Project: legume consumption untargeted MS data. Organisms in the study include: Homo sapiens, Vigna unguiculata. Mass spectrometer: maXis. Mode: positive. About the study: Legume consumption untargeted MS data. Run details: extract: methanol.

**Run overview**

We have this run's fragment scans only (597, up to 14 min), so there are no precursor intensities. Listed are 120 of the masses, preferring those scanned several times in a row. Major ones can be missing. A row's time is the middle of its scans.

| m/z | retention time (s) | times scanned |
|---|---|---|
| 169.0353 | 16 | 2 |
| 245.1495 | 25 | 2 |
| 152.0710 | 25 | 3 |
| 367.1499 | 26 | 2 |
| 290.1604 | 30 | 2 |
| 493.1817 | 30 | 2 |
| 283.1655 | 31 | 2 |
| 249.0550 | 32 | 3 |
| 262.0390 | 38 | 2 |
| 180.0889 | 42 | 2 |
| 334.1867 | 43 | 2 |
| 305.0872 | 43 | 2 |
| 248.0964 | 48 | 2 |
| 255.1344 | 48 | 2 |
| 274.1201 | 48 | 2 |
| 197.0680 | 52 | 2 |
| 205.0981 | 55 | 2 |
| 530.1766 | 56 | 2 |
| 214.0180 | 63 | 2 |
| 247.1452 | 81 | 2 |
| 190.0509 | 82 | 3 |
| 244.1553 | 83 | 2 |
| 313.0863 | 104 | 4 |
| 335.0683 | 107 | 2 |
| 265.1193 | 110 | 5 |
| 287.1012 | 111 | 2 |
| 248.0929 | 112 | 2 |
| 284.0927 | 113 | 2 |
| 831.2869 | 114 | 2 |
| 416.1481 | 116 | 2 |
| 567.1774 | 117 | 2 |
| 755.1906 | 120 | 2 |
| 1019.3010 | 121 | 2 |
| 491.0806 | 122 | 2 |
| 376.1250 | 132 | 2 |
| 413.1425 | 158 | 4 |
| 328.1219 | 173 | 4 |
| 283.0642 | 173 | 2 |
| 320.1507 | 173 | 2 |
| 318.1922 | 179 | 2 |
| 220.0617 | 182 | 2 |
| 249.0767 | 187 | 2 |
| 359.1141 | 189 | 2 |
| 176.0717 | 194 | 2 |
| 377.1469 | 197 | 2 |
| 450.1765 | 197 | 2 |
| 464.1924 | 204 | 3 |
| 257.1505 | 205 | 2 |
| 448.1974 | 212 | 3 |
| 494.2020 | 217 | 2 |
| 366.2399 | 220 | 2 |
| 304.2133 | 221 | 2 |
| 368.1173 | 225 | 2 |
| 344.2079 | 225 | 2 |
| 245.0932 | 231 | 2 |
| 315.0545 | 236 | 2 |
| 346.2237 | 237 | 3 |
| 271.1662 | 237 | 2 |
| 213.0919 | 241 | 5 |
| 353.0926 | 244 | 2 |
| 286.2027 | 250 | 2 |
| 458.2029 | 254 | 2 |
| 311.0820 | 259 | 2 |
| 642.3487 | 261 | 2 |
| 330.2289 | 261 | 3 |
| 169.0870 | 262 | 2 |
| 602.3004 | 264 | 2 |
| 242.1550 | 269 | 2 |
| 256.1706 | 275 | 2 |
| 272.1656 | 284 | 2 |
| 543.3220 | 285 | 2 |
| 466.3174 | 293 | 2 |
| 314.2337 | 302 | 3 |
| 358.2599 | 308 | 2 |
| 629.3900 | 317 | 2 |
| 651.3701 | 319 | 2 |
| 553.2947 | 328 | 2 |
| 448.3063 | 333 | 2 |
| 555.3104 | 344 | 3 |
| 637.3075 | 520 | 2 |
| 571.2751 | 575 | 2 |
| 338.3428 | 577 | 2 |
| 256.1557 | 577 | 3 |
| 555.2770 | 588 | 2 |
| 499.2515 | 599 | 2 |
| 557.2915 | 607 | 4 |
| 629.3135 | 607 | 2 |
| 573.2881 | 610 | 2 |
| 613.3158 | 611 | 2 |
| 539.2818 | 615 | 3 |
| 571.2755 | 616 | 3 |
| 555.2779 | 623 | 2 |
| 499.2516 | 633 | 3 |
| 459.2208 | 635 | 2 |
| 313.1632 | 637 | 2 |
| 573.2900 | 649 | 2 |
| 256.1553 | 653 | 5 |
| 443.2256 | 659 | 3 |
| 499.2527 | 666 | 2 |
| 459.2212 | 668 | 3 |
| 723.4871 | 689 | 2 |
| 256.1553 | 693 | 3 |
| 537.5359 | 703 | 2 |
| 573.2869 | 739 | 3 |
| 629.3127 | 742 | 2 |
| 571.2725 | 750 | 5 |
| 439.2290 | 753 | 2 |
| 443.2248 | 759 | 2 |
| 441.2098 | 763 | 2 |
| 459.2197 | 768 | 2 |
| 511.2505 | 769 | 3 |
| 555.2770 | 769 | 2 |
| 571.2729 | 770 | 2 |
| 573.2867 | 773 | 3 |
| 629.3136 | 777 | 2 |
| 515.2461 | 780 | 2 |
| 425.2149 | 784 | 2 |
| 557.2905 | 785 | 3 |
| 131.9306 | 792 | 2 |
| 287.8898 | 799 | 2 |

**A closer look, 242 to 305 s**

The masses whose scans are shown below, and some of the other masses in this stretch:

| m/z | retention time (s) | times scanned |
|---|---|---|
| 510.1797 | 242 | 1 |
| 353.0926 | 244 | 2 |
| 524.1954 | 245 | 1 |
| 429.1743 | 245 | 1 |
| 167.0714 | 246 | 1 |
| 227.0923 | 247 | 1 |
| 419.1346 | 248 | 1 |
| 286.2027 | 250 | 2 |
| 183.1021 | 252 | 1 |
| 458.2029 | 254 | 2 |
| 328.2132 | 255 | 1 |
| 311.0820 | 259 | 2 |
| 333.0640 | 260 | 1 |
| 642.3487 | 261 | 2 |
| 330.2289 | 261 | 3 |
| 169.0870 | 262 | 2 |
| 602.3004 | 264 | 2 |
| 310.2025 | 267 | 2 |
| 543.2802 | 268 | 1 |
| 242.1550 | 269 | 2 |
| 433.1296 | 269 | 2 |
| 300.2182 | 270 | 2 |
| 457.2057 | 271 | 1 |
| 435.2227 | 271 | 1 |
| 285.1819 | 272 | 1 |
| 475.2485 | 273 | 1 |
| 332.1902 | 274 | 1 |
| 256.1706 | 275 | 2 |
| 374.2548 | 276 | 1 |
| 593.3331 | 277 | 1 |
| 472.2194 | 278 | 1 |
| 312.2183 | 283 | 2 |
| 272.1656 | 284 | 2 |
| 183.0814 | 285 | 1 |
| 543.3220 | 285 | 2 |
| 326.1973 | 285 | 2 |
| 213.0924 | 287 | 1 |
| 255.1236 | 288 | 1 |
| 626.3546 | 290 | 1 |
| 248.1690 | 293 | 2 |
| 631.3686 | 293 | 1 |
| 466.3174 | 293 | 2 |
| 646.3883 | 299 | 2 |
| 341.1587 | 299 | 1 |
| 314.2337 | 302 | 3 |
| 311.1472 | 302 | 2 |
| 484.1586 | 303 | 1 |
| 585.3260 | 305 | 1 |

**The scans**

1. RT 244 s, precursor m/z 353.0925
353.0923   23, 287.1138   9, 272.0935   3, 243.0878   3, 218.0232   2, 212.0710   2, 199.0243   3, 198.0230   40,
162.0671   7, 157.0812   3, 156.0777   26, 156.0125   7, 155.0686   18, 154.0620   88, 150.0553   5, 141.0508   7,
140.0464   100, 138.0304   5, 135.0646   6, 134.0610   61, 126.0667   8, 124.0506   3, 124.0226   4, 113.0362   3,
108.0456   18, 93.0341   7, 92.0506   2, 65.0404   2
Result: C14H16N4O5S, [M+H]+: N4-Acetylsulfadimethoxine or an isomer (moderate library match). COc1cc(OC)nc(NS(=O)(=O)c2ccc(NC(C)=O)cc2)n1.
Fragment ions:
  353.0923 = C14H17N4O5S+ (precursor)
  198.0230 = C8H8NO3S+
  162.0671 = C8H8N3O+
  156.0777 = C6H10N3O2+
  156.0125 = C6H6NO2S+
  154.0620 = C6H8N3O2+
  150.0553 = C8H8NO2+
  140.0464 = C5H6N3O2+
  134.0610 = C8H8NO+
  126.0667 = C5H8N3O+
  124.0226 = C6H6NS+
  108.0456 = C6H6NO+
  93.0341 = C6H5O+
  92.0506 = C6H6N+

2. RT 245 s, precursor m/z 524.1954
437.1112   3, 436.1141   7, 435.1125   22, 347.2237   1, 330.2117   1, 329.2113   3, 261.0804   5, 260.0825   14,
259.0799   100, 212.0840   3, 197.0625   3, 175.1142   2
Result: Unassigned.

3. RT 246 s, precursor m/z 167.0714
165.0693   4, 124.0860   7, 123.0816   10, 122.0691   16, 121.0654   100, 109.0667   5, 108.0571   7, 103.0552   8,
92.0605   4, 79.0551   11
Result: C9H11O3+; most likely C9H10O3 as [M+H]+. No structure assigned. Estimated probability 0.95.
Structure candidates for C9H10O3 [M+H]+, most likely first:
  3-Methoxyphenylacetic acid, COc1cccc(CC(=O)O)c1 (0.06)
  2-(4-hydroxyphenyl)propionic acid, CC(C(=O)O)c1ccc(O)cc1 (0.06)
  other (0.88)
Fragment ions:
  121.0654 = C8H9O+ (loss of CH2O2)
  103.0552 = C8H7+ (loss of CH2O2 + H2O)
  79.0551 = C6H7+ (loss of C3H4O3)

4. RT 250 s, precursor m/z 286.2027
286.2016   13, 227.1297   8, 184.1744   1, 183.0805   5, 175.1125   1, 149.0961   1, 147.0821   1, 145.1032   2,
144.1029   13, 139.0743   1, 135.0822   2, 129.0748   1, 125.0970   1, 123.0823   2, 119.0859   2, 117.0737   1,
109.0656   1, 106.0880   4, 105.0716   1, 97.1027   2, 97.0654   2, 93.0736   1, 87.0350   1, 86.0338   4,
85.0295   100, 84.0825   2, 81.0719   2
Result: [M+H]+ of CAR 8:1, C15H27NO4 (rule-based lipid annotation).
Fragment ions:
  286.2016 = C15H28NO4+ (precursor)
  227.1297 = C12H19O4+ (loss of C3H9N)
  144.1029 = C7H14NO2+
  85.0295 = C4H5O2+

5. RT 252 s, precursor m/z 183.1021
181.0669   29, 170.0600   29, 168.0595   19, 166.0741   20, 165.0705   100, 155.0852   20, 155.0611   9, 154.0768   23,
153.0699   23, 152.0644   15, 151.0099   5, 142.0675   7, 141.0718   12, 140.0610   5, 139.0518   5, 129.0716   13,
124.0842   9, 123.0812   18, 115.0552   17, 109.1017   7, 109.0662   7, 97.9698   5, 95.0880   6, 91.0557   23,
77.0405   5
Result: Tentative composition C10H15O3+. Much of the strong signal is not assigned to this ion.

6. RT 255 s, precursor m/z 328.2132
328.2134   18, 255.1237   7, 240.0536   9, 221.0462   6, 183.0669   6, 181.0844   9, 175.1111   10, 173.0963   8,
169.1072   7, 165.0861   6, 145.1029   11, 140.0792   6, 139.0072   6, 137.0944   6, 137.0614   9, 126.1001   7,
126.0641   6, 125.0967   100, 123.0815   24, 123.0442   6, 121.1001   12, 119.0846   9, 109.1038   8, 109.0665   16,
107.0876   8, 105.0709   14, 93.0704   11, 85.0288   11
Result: Tentative composition C17H30NO5+. Estimated probability 0.84.
Fragment ions:
  328.2134 = C17H30NO5+ (precursor)
  255.1237 = C13H19O5+ (loss of C4H11N)
  183.0669 = C9H11O4+
  173.0963 = C12H13O+
  145.1029 = C11H13+
  137.0614 = C8H9O2+
  125.0967 = C8H13O+
  123.0442 = C7H7O2+
  109.0665 = C7H9O+
  105.0709 = C8H9+
  93.0704 = C7H9+
  85.0288 = C4H5O2+

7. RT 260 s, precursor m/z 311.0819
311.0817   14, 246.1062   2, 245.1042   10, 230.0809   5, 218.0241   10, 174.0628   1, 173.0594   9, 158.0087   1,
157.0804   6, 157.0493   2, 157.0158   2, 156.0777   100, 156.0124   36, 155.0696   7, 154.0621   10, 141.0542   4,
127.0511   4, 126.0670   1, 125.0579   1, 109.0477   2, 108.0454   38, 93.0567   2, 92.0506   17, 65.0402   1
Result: Likely Sulfadimethoxine, COc1cc(NS(=O)(=O)c2ccc(N)cc2)nc(OC)n1 (C12H14N4O4S, [M+H]+). Estimated probability 0.71.
Structure candidates for C12H14N4O4S [M+H]+, most likely first:
  Sulfadimethoxine, COc1cc(NS(=O)(=O)c2ccc(N)cc2)nc(OC)n1 (0.71)
  sulphamoprine, COc1cc(OC)nc(NS(=O)(=O)c2ccc(N)cc2)n1 (0.09)
  Sulfadoxine, COc1ncnc(NS(=O)(=O)c2ccc(N)cc2)c1OC (0.05)
  other (0.15)
Fragment ions:
  311.0817 = C12H15N4O4S+ (precursor)
  245.1042 = C12H13N4O2+ (loss of H2O2S)
  218.0241 = C6H8N3O4S+ from *S(=O)(=O)Nc1cc(OC)nc(OC)n1
  156.0777 = C6H10N3O2+ from *Nc1cc(OC)nc(OC)n1
  156.0124 = C6H6NO2S+ from *S(=O)(=O)c1ccc(N)cc1
  154.0621 = C6H8N3O2+ from *Nc1cc(OC)nc(OC)n1
  108.0454 = C6H6NO+
  92.0506 = C6H6N+ from *c1ccc(N)cc1

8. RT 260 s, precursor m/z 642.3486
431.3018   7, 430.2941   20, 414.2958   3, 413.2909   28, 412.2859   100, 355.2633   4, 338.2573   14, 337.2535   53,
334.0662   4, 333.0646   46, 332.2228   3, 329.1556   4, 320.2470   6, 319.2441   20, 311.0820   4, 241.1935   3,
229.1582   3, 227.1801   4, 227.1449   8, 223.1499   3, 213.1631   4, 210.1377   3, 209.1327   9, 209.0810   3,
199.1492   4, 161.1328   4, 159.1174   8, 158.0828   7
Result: Tentatively CC(CCC(=O)NCC(=O)O)C1CCC2C3C(O)CC4CC(OC5OC(C(=O)O)C(O)C(O)C5O)CCC4(C)C3CC(O)C12C or a related isomer (C32H51NO12, [M+H]+). Estimated probability 0.52. Class: Steroids and steroid derivatives.
Structure candidates for C32H51NO12 [M+H]+, most likely first:
  CC(CCC(=O)NCC(=O)O)C1CCC2C3C(O)CC4CC(OC5OC(C(=O)O)C(O)C(O)C5O)CCC4(C)C3CC(O)C12C (0.43)
  CC(CCC(=O)NCC(=O)O)C1CCC2C3CCC4CC(OC5OC(C(=O)O)C(O)C(O)C5O)CC(O)C4(C)C3CC(O)C12C (0.09)
  other (0.48)
Fragment ions:
  431.3018 = C23H43O7+
  412.2859 = C26H38NO3+
  337.2535 = C24H33O+
  333.0646 = C19H11NO5+•
  329.1556 = C23H21O2+
  319.2441 = C24H31+
  227.1801 = C17H23+
  227.1449 = C16H19O+
  199.1492 = C15H19+
  161.1328 = C12H17+
  159.1174 = C12H15+
  158.0828 = C7H12NO3+

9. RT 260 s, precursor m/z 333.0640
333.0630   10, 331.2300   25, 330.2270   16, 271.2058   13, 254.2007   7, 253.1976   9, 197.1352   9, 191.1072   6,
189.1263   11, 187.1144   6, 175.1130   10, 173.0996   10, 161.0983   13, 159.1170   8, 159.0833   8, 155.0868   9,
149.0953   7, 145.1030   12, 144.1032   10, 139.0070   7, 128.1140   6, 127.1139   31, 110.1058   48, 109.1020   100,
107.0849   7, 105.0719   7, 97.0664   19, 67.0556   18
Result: Elutes with scan 7, and the two masses fit one molecule, C12H14N4O4S, as [M+H]+ there and [M+Na]+ here. So this ion is probably C12H14N4NaO4S+.

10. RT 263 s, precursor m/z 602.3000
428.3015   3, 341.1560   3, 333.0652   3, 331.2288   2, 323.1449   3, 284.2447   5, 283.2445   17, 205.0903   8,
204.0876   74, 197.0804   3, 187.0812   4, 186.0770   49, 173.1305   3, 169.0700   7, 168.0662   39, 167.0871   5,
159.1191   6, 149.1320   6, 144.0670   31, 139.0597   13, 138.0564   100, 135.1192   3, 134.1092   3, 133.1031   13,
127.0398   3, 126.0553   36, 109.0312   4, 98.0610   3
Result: Tentative composition C29H48NO10S+. Estimated probability 0.61.
Fragment ions:
  283.2445 = C21H31+
  204.0876 = C8H14NO5+
  186.0770 = C8H12NO4+
  168.0662 = C8H10NO3+
  167.0871 = C13H11+
  144.0670 = C6H10NO3+
  138.0564 = C7H8NO2+
  126.0553 = C6H8NO2+

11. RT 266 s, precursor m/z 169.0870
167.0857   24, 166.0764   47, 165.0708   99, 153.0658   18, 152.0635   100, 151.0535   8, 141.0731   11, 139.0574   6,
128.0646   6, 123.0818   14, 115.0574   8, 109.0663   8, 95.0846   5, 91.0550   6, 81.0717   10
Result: Fragments with one fitting formula: 91.0550 C7H7+.

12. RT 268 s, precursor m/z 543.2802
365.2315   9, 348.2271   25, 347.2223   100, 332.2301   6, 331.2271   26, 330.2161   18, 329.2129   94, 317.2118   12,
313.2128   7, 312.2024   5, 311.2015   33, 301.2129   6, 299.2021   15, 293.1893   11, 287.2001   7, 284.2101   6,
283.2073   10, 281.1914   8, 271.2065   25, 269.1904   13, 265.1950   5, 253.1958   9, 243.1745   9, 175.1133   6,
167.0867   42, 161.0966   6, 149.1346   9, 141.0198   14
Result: C27H43O11+; most likely C27H42O11 as [M+H]+. No structure assigned. Estimated probability 0.73.
Structure candidates for C27H42O11 [M+H]+, most likely first:
  Cortolone-3-glucuronide, CC12CC(OC3OC(C(=O)O)C(O)C(O)C3O)CCC1CCC1C2C(=O)CC2(C)C1CCC2(O)C(O)CO (0.27)
  CC12CCC(O)CC1CCC1C2C(O)CC2(C)C1CCC2(O)C(=O)COC1OC(C(=O)O)C(O)C(O)C1O (0.10)
  CC12CCC(OC3OC(C(=O)O)C(O)C(O)C3O)CC1CCC1C2C(=O)CC2(C)C1CCC2(O)C(O)CO (0.09)
  CC12CCC(O)CC1CCC1C2C(=O)CC2(C)C1CCC2(OC(=O)C(O)C(O)C(O)C(O)CO)C(=O)CO (0.05)
  other (0.49)
Fragment ions:
  347.2223 = C21H31O4+
  329.2129 = C21H29O3+
  317.2118 = C20H29O3+
  299.2021 = C20H27O2+
  283.2073 = C20H27O+
  281.1914 = C20H25O+
  271.2065 = C19H27O+
  269.1904 = C19H25O+
  253.1958 = C19H25+
  175.1133 = C12H15O+
  167.0867 = C13H11+
  161.0966 = C11H13O+
  141.0198 = C6H5O4+

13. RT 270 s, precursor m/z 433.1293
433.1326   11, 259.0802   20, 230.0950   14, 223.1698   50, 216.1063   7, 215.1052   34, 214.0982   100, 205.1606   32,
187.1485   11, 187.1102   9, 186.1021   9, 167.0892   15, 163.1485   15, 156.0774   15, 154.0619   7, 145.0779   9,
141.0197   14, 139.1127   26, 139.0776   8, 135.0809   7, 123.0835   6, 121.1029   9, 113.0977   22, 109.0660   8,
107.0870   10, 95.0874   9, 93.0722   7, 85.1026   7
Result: Fragments with one fitting formula: 163.1485 C12H19+, 156.0774 C6H10N3O2+, 154.0619 C6H8N3O2+, 141.0197 C6H5O4+, 139.1127 C9H15O+, 109.0660 C7H9O+.

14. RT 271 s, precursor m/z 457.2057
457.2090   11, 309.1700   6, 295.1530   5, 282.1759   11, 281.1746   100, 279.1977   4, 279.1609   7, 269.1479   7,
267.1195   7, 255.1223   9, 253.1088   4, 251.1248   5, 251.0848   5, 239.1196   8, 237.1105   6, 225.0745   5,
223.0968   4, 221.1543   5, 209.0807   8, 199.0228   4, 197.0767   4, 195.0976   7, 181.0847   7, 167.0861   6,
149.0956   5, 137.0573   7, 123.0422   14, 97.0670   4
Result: Neutral losses: C6H8O6 to 281.1746.

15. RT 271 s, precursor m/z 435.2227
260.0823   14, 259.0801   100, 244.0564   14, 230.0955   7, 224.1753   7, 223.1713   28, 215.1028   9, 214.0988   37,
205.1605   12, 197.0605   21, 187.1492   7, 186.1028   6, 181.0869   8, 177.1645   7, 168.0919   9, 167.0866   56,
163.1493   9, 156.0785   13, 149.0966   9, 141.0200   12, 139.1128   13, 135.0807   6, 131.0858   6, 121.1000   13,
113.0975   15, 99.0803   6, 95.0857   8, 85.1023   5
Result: Fragments with one fitting formula: 163.1493 C12H19+, 139.1128 C9H15O+, 131.0858 C10H11+, 113.0975 C7H13O+, 95.0857 C7H11+, 85.1023 C6H13+.

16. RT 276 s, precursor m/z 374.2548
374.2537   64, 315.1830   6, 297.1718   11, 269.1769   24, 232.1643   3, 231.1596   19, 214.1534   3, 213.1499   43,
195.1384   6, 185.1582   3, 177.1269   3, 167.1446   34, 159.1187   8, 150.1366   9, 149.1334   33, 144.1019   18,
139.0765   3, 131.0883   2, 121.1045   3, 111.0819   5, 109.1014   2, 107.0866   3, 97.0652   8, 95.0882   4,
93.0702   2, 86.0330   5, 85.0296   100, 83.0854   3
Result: CAR 12:1;O2, C19H35NO6, [M+H]+; acylcarnitine by its class-specific fragments.
Fragment ions:
  374.2537 = C19H36NO6+ (precursor)
  315.1830 = C16H27O6+ (loss of C3H9N)
  297.1718 = C16H25O5+
  269.1769 = C15H25O4+
  231.1596 = C12H23O4+
  213.1499 = C12H21O3+
  195.1384 = C12H19O2+
  167.1446 = C11H19O+
  159.1187 = C12H15+
  149.1334 = C11H17+
  144.1019 = C7H14NO2+
  111.0819 = C7H11O+
  97.0652 = C6H9O+
  85.0296 = C4H5O2+

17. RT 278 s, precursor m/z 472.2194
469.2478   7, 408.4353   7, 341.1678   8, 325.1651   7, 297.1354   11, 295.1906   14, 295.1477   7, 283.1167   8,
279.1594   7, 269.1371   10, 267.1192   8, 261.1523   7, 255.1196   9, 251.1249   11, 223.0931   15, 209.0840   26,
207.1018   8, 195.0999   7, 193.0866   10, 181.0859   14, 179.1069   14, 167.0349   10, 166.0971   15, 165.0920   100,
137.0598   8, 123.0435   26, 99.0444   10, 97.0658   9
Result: Tentative composition C22H34NO10+. Estimated probability 0.56.
Fragment ions:
  325.1651 = C17H25O6+
  297.1354 = C15H21O6+
  255.1196 = C20H15+
  209.0840 = C14H11NO+•
  193.0866 = C11H13O3+
  179.1069 = C11H15O2+
  167.0349 = C8H7O4+
  165.0920 = C10H13O2+
  137.0598 = C8H9O2+
  99.0444 = C5H7O2+
  97.0658 = C6H9O+

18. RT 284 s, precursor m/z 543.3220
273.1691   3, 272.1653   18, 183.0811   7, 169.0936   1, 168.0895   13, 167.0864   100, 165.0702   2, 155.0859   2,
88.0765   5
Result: Tentative composition C34H43N2O4+. Estimated probability 0.69.
Fragment ions:
  272.1653 = C17H22NO2+
  183.0811 = C13H11O+
  167.0864 = C13H11+
  88.0765 = C4H10NO+

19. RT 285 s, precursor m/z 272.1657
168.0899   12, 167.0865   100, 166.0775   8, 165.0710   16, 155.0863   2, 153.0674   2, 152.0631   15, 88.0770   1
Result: Diphenhydramine-N-oxide, C17H21NO2, [M+H]+, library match (level 2). SMILES C[N+](C)([O-])CCOC(c1ccccc1)c1ccccc1.
Fragment ions:
  167.0865 = C13H11+ from *C(c1ccccc1)c1ccccc1
  155.0863 = C12H11+
  152.0631 = C12H8+•
  88.0770 = C4H10NO+ from *CC[N+](C)(C)[O-]

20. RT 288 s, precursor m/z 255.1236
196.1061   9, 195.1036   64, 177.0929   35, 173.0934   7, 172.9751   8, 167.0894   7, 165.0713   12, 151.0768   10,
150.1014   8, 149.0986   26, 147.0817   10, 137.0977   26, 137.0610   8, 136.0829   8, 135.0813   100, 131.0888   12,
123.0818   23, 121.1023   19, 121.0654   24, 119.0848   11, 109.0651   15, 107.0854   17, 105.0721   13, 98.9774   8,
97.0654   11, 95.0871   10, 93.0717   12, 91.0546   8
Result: C13H19O5+; most likely C13H18O5 as [M+H]+. No structure assigned. Estimated probability 0.88.
Structure candidates for C13H18O5 [M+H]+, most likely first:
  3,4-dimethyl-5-carboxyethyl-2-furanbutanoic acid, Cc1c(CCCC(=O)O)oc(CCC(=O)O)c1C (0.26)
  4-methyl-5-carboxyethyl-2-furanpentanoic acid, Cc1cc(CCCCC(=O)O)oc1CCC(=O)O (0.11)
  CC1CCC2CC(=O)OC3OC4CCC1C23OO4 (0.09)
  CC12CCC3CCCC4CC(=O)OC(O1)C34OO2 (0.05)
  CC12OCCC3(CCCC4CC(=O)OCC43O1)O2 (0.04)
  other (0.45)
Fragment ions:
  195.1036 = C11H15O3+ (loss of C2H4O2)
  177.0929 = C11H13O2+ (loss of C2H6O3)
  165.0713 = C13H9+
  151.0768 = C9H11O2+
  147.0817 = C10H11O+
  137.0977 = C9H13O+
  137.0610 = C8H9O2+
  135.0813 = C9H11O+
  121.1023 = C9H13+
  121.0654 = C8H9O+
  109.0651 = C7H9O+
  107.0854 = C8H11+
  97.0654 = C6H9O+
  95.0871 = C7H11+
  91.0546 = C7H7+

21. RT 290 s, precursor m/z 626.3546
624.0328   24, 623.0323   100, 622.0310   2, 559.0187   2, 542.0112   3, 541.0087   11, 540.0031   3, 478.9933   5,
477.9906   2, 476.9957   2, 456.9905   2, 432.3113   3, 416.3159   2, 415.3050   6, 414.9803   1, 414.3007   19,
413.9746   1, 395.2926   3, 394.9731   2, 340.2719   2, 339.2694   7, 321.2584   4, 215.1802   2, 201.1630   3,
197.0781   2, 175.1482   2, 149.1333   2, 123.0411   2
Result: The ion is C32H52NO11+. Much of the strong signal is not assigned to this ion.

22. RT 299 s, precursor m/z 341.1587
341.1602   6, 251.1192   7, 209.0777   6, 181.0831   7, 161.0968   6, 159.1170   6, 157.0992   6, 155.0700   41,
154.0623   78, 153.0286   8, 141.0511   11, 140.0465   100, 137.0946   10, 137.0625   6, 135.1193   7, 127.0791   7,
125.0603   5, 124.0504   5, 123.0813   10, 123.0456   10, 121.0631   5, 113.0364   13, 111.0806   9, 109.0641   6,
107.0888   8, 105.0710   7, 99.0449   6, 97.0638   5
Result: Tentative composition C15H26NaO7+. The call may need more than this one scan.

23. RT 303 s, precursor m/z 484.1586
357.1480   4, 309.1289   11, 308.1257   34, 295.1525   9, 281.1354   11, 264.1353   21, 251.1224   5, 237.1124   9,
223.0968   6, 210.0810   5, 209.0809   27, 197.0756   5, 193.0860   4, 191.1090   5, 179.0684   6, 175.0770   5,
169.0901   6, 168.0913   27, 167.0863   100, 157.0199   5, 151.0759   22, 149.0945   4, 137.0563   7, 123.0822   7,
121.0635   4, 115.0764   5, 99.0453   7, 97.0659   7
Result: Neutral losses: C6H8O6 to 308.1257. Fragments with one fitting formula: 115.0764 C6H11O2+, 99.0453 C5H7O2+, 97.0659 C6H9O+.

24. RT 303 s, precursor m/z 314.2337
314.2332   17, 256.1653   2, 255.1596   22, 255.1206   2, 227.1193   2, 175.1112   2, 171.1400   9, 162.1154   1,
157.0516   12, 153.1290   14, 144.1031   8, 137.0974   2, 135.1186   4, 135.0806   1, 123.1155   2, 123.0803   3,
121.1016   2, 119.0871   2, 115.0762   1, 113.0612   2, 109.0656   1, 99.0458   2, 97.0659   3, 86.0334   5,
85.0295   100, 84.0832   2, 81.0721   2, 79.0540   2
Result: Lipid: CAR 10:1 (C17H31NO4, [M+H]+).
Fragment ions:
  314.2332 = C17H32NO4+ (precursor)
  255.1596 = C14H23O4+ (loss of C3H9N)
  171.1400 = C10H19O2+
  153.1290 = C10H17O+
  144.1031 = C7H14NO2+
  135.1186 = C10H15+
  85.0295 = C4H5O2+

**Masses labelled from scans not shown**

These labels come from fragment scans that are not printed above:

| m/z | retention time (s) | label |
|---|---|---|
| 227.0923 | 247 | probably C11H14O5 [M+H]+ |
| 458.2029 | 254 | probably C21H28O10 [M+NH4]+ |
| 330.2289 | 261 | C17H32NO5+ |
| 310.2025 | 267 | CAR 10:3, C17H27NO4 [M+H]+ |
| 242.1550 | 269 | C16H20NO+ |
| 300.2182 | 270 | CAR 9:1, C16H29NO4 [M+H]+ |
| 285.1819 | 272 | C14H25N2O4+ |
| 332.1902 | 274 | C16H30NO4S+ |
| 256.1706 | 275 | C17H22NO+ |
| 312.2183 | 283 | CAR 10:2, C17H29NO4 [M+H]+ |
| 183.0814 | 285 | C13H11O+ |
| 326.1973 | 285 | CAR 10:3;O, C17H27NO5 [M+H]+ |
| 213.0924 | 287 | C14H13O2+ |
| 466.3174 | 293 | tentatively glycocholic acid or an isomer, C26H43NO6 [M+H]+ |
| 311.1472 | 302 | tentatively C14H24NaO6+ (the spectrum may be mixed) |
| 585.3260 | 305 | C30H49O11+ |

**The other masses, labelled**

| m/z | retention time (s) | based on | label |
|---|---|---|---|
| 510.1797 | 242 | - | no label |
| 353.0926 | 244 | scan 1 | tentatively N4-Acetylsulfadimethoxine or an isomer, C14H16N4O5S [M+H]+ |
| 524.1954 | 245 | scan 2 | no label |
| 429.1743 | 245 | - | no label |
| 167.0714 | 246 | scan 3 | probably C9H10O3 [M+H]+ |
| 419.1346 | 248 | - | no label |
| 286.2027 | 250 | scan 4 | CAR 8:1, C15H27NO4 [M+H]+ |
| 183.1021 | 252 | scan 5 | tentatively C10H15O3+ (the spectrum may be mixed) |
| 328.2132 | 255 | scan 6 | tentatively C17H30NO5+ |
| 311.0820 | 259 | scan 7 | likely Sulfadimethoxine, C12H14N4O4S [M+H]+, often an added standard |
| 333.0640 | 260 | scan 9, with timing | probably [M+Na]+ of the molecule that gives 311.0820 (likely Sulfadimethoxine), often an added standard |
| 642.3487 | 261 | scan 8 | tentatively CC(CCC(=O)NCC(=O)O)C1CCC2C3C(O)CC4CC(OC5OC(C(=O)O)C(O)C(O)C5O)CCC4(C)C3CC(O)C12C or an isomer, C32H51NO12 [M+H]+ |
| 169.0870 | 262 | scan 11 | no label |
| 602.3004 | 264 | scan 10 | tentatively C29H48NO10S+ |
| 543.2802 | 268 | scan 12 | probably C27H42O11 [M+H]+ |
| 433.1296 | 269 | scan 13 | no label |
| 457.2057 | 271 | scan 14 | no label |
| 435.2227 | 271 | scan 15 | no label |
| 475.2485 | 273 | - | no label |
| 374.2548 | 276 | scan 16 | CAR 12:1;O2, C19H35NO6 [M+H]+ |
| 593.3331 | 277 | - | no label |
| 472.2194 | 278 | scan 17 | tentatively C22H34NO10+ |
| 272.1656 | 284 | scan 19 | putatively Diphenhydramine-N-oxide, C17H21NO2 [M+H]+ |
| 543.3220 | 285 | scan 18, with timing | probably [2M+H]+ of the molecule that gives 272.1656 (putatively Diphenhydramine-N-oxide) |
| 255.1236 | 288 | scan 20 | probably C13H18O5 [M+H]+ |
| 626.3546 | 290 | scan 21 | probably C32H52NO11+ (the spectrum may be mixed) |
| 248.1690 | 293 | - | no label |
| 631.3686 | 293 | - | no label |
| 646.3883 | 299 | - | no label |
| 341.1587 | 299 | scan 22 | tentatively C15H26NaO7+ |
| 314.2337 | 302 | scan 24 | CAR 10:1, C17H31NO4 [M+H]+ |
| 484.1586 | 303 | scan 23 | no label |

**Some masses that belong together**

- At 259 s, 2 masses probably come from one molecule, likely Sulfadimethoxine (C12H14N4O4S), often an added standard: 311.0820 [M+H]+ and 333.0640 [M+Na]+.
- At 284 s, 2 masses probably come from one molecule, putatively Diphenhydramine-N-oxide (C17H21NO2): 272.1656 [M+H]+ and 543.3220 [2M+H]+.